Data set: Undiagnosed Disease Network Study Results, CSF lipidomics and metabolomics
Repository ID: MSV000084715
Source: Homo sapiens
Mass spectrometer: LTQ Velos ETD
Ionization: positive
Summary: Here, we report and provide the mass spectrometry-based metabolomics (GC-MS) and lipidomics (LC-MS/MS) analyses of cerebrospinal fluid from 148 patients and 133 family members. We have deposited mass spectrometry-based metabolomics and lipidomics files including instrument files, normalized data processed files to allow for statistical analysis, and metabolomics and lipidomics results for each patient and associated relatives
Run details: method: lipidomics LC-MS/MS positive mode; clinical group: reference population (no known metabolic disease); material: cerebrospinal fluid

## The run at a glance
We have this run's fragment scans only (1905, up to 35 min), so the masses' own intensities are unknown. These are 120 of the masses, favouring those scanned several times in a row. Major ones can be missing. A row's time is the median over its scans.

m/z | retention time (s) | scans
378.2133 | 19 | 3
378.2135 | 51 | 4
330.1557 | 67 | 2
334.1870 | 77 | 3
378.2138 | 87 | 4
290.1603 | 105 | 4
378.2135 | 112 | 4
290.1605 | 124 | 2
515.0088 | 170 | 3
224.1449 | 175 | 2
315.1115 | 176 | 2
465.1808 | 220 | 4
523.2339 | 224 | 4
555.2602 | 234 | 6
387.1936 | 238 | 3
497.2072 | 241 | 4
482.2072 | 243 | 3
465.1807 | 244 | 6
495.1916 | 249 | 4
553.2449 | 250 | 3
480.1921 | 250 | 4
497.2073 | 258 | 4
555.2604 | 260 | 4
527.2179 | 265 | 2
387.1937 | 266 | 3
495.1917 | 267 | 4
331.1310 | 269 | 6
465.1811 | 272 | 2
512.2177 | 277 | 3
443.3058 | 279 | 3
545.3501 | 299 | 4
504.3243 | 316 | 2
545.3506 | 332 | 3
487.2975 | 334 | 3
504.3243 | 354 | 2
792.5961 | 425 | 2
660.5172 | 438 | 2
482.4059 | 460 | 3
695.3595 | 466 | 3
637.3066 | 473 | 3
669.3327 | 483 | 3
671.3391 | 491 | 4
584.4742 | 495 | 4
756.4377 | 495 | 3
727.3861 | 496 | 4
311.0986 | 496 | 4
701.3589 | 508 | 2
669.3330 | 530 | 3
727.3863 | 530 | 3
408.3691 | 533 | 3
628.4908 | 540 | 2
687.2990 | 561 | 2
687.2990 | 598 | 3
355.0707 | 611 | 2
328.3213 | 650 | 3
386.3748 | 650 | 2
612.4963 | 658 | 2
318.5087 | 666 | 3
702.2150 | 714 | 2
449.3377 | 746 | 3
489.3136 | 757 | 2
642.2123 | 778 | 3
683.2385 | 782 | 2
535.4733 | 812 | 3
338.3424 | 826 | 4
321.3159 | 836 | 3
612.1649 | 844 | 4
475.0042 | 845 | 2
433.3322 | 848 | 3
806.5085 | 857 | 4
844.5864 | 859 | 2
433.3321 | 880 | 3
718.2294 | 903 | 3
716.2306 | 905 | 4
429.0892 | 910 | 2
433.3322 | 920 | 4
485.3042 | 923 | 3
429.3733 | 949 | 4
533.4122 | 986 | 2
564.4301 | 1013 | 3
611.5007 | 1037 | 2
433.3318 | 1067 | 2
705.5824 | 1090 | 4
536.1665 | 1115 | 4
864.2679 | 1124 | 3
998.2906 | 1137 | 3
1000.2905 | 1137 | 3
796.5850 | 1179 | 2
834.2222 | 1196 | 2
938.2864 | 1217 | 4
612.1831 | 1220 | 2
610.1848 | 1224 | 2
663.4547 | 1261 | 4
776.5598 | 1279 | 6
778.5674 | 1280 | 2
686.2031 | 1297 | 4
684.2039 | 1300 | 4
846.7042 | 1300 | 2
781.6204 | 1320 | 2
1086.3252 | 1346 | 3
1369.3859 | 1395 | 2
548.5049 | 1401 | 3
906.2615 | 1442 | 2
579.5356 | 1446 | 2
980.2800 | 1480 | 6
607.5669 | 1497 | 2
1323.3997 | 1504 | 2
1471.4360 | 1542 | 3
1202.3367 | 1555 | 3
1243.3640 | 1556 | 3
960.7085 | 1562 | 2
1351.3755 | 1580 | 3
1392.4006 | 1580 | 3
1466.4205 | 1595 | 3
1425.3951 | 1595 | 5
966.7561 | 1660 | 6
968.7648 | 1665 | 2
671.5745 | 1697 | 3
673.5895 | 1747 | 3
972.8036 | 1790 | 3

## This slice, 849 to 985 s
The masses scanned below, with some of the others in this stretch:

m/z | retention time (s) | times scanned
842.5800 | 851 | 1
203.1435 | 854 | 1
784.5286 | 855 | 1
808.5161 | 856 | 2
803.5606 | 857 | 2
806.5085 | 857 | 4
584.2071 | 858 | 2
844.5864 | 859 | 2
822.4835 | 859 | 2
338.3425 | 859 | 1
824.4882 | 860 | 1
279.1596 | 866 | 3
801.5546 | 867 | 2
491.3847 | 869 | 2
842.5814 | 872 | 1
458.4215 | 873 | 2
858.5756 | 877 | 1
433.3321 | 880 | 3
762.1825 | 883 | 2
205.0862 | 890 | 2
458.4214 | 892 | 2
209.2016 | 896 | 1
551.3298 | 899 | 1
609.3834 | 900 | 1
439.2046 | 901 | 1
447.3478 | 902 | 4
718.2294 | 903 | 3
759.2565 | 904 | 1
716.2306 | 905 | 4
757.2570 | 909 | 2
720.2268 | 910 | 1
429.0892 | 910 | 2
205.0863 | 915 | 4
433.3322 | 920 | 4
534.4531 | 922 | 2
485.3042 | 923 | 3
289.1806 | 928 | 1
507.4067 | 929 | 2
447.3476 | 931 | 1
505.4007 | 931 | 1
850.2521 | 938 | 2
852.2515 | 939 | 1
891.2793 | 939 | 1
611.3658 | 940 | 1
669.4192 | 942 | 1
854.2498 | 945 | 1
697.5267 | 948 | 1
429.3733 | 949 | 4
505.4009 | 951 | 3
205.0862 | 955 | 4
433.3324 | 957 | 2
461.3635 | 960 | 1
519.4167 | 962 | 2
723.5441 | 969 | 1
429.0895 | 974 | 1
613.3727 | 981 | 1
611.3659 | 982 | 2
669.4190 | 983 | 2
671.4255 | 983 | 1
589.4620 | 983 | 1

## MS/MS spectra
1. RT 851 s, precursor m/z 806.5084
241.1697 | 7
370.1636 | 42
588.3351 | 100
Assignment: Ion C48H69N3NaO6+, likely [M+Na]+ of C48H69N3O6; structure open. Class: Benzene and substituted derivatives. This scan alone may not settle the call.

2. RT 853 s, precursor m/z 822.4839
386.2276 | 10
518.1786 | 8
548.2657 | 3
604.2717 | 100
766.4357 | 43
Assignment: Elutes with scan 1, and together they fit one molecule, C48H69N3O6, as [M+Na]+ there and [M+K]+ here. The ion is then C48H69KN3O6+.

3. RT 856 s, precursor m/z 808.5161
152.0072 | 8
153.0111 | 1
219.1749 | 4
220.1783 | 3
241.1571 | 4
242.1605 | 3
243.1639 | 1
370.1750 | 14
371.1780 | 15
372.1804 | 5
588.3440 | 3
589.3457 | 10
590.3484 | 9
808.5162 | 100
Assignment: Ion formula probably C48H69N3NaO6+. What was isolated is the M+2 isotope of that ion.

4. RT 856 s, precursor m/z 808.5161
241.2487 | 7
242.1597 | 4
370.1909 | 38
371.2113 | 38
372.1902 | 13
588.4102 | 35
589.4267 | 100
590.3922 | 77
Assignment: Ion formula probably C48H69N3NaO6+. What was isolated is the M+2 isotope of that ion.

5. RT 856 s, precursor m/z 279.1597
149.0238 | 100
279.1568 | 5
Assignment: Ion C16H23O4+, likely [M+H]+ of C16H22O4; structure open. Class: Benzene and substituted derivatives.
Annotated peaks: m/z 149.0238 C8H5O3+; m/z 279.1568 C16H23O4+ precursor
Candidates for C16H22O4 [M+H]+, with the chance of each: Diisobutyl phthalate, CC(C)COC(=O)c1ccccc1C(=O)OCC(C)C (22%); Octyl hydrogen phthalate, CCCCCCCCOC(=O)c1ccccc1C(=O)O (6%); Dibutyl phthalate, CCCCOC(=O)c1ccccc1C(=O)OCCCC (6%); not listed (66%)

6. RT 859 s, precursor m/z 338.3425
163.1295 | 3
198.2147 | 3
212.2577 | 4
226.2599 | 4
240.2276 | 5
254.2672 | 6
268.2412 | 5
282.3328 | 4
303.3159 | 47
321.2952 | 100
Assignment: Ion formula C22H44NO+; adduct and structure open. This scan alone may not settle the call.

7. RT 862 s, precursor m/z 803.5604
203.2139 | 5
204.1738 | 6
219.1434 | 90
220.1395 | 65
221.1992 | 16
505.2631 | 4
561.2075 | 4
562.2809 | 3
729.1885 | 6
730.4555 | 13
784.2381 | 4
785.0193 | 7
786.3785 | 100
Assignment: Ion formula probably C48H73N4O6+. What was isolated is the M+2 isotope of that ion.

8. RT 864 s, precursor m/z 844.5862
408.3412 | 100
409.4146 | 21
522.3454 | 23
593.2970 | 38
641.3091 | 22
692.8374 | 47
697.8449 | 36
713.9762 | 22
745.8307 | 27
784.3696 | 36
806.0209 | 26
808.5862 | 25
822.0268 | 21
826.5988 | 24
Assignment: Ion formula probably C49H83NO8P+. This scan alone may not settle the call.

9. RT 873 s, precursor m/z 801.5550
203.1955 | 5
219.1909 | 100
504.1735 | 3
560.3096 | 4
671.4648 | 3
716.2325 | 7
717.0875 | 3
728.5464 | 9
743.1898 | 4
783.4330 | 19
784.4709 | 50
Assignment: Ion formula probably C48H73N4O6+. Another ion of the same compound would help confirm this. Some main peaks are unassigned, so the spectrum may be mixed.

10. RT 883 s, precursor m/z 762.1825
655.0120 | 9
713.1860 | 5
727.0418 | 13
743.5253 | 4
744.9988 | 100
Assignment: Reads as siloxane background ion. This scan alone may not settle the call.

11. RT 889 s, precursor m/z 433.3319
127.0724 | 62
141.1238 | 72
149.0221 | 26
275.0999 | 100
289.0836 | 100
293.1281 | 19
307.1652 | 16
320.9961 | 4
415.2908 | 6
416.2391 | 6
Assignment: Ion formula probably C27H45O4+. This scan alone may not settle the call. Some main peaks are unassigned, so the spectrum may be mixed.

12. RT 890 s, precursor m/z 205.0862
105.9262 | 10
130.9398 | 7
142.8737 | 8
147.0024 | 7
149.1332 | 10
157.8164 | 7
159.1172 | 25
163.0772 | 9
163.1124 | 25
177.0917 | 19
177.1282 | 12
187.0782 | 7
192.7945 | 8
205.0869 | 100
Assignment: Ion formula probably C12H13O3+. This scan alone may not settle the call.

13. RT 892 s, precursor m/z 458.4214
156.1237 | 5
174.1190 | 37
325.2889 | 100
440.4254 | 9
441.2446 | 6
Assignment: Ion formula probably C27H56NO4+. This scan alone may not settle the call.

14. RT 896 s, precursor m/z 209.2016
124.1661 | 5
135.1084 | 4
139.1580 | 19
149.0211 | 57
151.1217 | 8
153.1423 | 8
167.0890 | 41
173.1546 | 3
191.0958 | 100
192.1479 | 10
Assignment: Reads as siloxane background ion. This scan alone may not settle the call.

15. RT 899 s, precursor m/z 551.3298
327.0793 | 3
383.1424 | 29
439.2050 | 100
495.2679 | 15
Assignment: Tentatively bis(2,4-ditert-butylphenyl) phenyl phosphate, CC(C)(C)c1ccc(OP(=O)(Oc2ccccc2)Oc2ccc(C(C)(C)C)cc2C(C)(C)C)c(C(C)(C)C)c1 (C34H47O4P, [M+H]+). Class: Organic phosphoric acids and derivatives.
Annotated peaks: m/z 383.1424 C22H24O4P+; m/z 439.2050 C26H32O4P+; m/z 495.2679 C30H40O4P+ loss of C4H8
Candidates for C34H47O4P [M+H]+, with the chance of each: bis(2,4-ditert-butylphenyl) phenyl phosphate, CC(C)(C)c1ccc(OP(=O)(Oc2ccccc2)Oc2ccc(C(C)(C)C)cc2C(C)(C)C)c(C(C)(C)C)c1 (55%); not listed (45%)

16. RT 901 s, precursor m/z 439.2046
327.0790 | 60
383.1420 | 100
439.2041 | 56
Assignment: Ion C26H32O4P+, likely [M+H]+ of C26H31O4P; structure open.
Annotated peaks: m/z 327.0790 C18H16O4P+; m/z 383.1420 C22H24O4P+ loss of C4H8; m/z 439.2041 C26H32O4P+ precursor

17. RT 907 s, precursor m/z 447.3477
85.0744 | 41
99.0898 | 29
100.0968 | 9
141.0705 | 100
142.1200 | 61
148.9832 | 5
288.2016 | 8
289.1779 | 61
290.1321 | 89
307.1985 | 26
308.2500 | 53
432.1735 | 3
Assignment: Ion formula probably C28H47O4+. This scan alone may not settle the call. Some main peaks are unassigned, so the spectrum may be mixed.

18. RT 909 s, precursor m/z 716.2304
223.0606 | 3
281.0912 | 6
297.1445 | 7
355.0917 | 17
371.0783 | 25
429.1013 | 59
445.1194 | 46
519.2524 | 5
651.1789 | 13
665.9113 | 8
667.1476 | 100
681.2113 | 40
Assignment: Reads as siloxane background ion. This scan alone may not settle the call.

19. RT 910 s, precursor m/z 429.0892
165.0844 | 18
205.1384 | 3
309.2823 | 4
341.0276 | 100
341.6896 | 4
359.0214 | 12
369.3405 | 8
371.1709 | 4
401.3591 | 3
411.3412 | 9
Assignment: Reads as siloxane background ion. This scan alone may not settle the call.

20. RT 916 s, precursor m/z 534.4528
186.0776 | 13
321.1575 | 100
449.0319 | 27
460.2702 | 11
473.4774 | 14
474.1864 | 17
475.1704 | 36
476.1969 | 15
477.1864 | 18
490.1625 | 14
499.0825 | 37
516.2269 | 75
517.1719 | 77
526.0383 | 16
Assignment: Ion formula probably C33H60NO4+. This scan alone may not settle the call. Some main peaks are unassigned, so the spectrum may be mixed.

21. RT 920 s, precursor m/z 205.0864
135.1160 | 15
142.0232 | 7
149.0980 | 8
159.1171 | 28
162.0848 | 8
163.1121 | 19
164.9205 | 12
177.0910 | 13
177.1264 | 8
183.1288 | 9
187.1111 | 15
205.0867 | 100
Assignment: Ion formula probably C12H13O3+. This scan alone may not settle the call.

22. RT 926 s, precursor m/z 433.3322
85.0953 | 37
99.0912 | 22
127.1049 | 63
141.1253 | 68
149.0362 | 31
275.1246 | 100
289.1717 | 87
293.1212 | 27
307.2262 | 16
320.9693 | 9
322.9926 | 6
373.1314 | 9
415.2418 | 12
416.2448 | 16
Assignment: Ion formula probably C27H45O4+. This scan alone may not settle the call. Some main peaks are unassigned, so the spectrum may be mixed.

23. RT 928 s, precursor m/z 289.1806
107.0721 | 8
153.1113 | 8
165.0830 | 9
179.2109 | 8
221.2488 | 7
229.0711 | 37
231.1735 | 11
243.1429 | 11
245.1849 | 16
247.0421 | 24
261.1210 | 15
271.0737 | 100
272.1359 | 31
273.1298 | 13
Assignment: Ion formula C18H25O3+; adduct and structure open. This scan alone may not settle the call. Some main peaks are unassigned, so the spectrum may be mixed.

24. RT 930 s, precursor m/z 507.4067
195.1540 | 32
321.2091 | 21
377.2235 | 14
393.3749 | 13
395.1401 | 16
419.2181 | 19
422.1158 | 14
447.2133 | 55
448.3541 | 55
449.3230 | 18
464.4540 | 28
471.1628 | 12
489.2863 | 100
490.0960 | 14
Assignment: Ion formula probably C30H53N2O4+. What was isolated is the M+2 isotope of that ion.

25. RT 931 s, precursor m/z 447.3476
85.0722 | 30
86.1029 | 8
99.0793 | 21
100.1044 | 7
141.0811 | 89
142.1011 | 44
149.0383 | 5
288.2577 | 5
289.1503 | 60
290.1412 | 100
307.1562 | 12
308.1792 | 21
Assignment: Ion formula probably C28H47O4+. This scan alone may not settle the call. Some main peaks are unassigned, so the spectrum may be mixed.

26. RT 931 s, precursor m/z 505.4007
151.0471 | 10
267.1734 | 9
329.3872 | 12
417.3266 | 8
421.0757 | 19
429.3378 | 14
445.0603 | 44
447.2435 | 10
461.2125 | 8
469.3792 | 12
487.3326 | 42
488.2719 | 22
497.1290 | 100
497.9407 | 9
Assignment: Ion formula probably C30H53N2O4+. This scan alone may not settle the call. Some main peaks are unassigned, so the spectrum may be mixed.

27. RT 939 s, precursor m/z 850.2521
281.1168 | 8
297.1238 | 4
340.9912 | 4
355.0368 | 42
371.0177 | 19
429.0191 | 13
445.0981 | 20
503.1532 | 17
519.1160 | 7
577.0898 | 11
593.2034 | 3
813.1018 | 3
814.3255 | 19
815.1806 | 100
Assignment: Reads as siloxane background ion. This scan alone may not settle the call.

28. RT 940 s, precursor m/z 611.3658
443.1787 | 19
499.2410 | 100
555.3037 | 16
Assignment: Ion formula probably C40H52O3P+. Class: Benzene and substituted derivatives.
Annotated peaks: m/z 443.1787 C28H28O3P+; m/z 499.2410 C32H36O3P+; m/z 555.3037 C36H44O3P+ loss of C4H8
Candidates for C40H51O3P [M+H]+, with the chance of each: CC(C)(C)c1ccc(OP(Oc2ccc(-c3ccccc3)cc2)Oc2ccc(C(C)(C)C)cc2C(C)(C)C)c(C(C)(C)C)c1 (in silico) (10%); not listed (90%)

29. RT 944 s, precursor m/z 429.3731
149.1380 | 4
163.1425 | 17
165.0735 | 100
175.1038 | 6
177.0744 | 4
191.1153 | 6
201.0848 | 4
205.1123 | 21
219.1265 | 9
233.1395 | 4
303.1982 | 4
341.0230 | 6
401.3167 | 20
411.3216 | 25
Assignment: Ion formula C29H49O2+; adduct and structure open. This scan alone may not settle the call. Some main peaks are unassigned, so the spectrum may be mixed.

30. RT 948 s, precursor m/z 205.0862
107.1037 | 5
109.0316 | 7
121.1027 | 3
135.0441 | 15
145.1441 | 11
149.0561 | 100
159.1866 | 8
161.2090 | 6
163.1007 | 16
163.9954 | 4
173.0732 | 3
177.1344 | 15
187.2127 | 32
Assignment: Ion formula probably C12H13O3+. This scan alone may not settle the call. Some main peaks are unassigned, so the spectrum may be mixed.

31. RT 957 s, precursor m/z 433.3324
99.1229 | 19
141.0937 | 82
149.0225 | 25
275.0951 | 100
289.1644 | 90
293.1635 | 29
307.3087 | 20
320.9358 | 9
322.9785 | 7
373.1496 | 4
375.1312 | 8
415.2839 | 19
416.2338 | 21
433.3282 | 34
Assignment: Ion formula probably C27H45O4+. This scan alone may not settle the call. Some main peaks are unassigned, so the spectrum may be mixed.

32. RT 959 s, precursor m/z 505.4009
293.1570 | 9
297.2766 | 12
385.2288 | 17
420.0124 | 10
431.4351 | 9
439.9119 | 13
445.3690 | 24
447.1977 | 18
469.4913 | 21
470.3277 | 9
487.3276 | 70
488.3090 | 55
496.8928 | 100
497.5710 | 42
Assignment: Ion formula probably C30H53N2O4+. This scan alone may not settle the call. Some main peaks are unassigned, so the spectrum may be mixed.

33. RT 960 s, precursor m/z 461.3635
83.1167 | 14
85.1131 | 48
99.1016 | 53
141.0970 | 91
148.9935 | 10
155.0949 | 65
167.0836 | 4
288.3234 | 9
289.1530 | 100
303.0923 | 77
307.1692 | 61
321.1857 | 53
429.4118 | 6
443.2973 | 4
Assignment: Ion formula C29H49O4+; adduct and structure open. This scan alone may not settle the call. Some main peaks are unassigned, so the spectrum may be mixed.

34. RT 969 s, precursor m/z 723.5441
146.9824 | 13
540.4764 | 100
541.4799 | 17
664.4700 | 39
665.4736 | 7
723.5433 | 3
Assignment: Tentatively the lipid SM 34:2;O2 (C39H77N2O6P, [M+Na]+).
Annotated peaks: m/z 146.9824 C2H5NaO4P+; m/z 664.4700 C36H68NNaO6P+ loss of C3H9N; m/z 723.5433 C39H77N2NaO6P+ precursor

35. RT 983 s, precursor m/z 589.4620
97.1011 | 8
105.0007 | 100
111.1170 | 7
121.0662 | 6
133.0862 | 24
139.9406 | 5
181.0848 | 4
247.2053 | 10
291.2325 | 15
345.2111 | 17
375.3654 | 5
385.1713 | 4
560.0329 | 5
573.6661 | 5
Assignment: By mass alone: 111.1170 C8H15+, 97.1011 C7H13+.

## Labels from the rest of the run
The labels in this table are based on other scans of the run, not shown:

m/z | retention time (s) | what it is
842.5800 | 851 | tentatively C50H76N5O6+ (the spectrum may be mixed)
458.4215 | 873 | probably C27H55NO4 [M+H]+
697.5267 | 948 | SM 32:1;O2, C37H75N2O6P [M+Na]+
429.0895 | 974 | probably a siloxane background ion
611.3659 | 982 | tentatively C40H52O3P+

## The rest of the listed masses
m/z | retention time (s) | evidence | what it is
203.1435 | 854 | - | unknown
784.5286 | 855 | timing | probably [M+H]+ of the molecule that gives 806.5085 (C48H69N3O6)
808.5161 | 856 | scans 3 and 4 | perhaps an isotope peak of C48H69N3NaO6+
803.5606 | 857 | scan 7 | perhaps an isotope peak of C48H73N4O6+
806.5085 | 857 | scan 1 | probably C48H69N3O6 [M+Na]+
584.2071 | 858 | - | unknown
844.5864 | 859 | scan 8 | tentatively C49H83NO8P+
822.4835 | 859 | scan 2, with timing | probably [M+K]+ of the molecule that gives 806.5085 (C48H69N3O6)
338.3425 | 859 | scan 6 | probably C22H44NO+
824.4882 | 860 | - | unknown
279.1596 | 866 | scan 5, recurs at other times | probably C16H22O4 [M+H]+ (perhaps background, or a peak's tail)
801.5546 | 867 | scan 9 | tentatively C48H73N4O6+ (the spectrum may be mixed)
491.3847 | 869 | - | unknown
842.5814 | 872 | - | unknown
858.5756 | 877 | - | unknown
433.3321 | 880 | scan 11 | tentatively C27H45O4+ (the spectrum may be mixed)
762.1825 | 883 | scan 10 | probably a siloxane background ion
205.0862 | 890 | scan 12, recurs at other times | tentatively C12H13O3+ (perhaps background, or a peak's tail)
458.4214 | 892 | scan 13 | tentatively C27H56NO4+
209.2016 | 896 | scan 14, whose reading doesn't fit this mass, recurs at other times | unknown (perhaps background, or a peak's tail)
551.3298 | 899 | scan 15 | tentatively bis(2,4-ditert-butylphenyl) phenyl phosphate, C34H47O4P [M+H]+, usually a lab contaminant
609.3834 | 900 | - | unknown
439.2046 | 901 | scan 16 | probably C26H31O4P [M+H]+
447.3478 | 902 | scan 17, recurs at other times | tentatively C28H47O4+ (the spectrum may be mixed) (perhaps background, or a peak's tail)
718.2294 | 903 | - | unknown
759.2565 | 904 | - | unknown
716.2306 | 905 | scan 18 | probably a siloxane background ion
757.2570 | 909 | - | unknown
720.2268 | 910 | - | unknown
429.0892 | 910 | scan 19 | probably a siloxane background ion
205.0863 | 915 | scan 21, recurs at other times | tentatively C12H13O3+ (perhaps background, or a peak's tail)
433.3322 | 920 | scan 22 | tentatively C27H45O4+ (the spectrum may be mixed)
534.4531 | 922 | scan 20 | tentatively C33H60NO4+ (the spectrum may be mixed)
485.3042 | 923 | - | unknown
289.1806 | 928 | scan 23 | probably C18H25O3+ (the spectrum may be mixed)
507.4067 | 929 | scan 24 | perhaps an isotope peak of C30H53N2O4+
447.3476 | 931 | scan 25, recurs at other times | tentatively C28H47O4+ (the spectrum may be mixed) (perhaps background, or a peak's tail)
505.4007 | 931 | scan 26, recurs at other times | tentatively C30H53N2O4+ (the spectrum may be mixed) (perhaps background, or a peak's tail)
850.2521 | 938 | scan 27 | probably a siloxane background ion
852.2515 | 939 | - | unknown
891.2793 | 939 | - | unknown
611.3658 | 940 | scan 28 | tentatively C40H52O3P+
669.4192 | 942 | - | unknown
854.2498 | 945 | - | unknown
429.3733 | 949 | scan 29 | probably C29H49O2+ (the spectrum may be mixed)
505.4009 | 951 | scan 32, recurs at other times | tentatively C30H53N2O4+ (the spectrum may be mixed) (perhaps background, or a peak's tail)
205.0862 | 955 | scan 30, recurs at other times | tentatively C12H13O3+ (the spectrum may be mixed) (perhaps background, or a peak's tail)
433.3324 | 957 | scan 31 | tentatively C27H45O4+ (the spectrum may be mixed)
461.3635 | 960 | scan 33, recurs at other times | probably C29H49O4+ (the spectrum may be mixed) (perhaps background, or a peak's tail)
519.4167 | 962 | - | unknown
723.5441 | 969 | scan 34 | tentatively SM 34:2;O2, C39H77N2O6P [M+Na]+
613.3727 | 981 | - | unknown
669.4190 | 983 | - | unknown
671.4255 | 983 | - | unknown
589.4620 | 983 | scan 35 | unknown

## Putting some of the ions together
- At 857 s, 3 masses probably come from one molecule, C48H69N3O6: 806.5085 [M+Na]+, 784.5286 [M+H]+ and 822.4835 [M+K]+.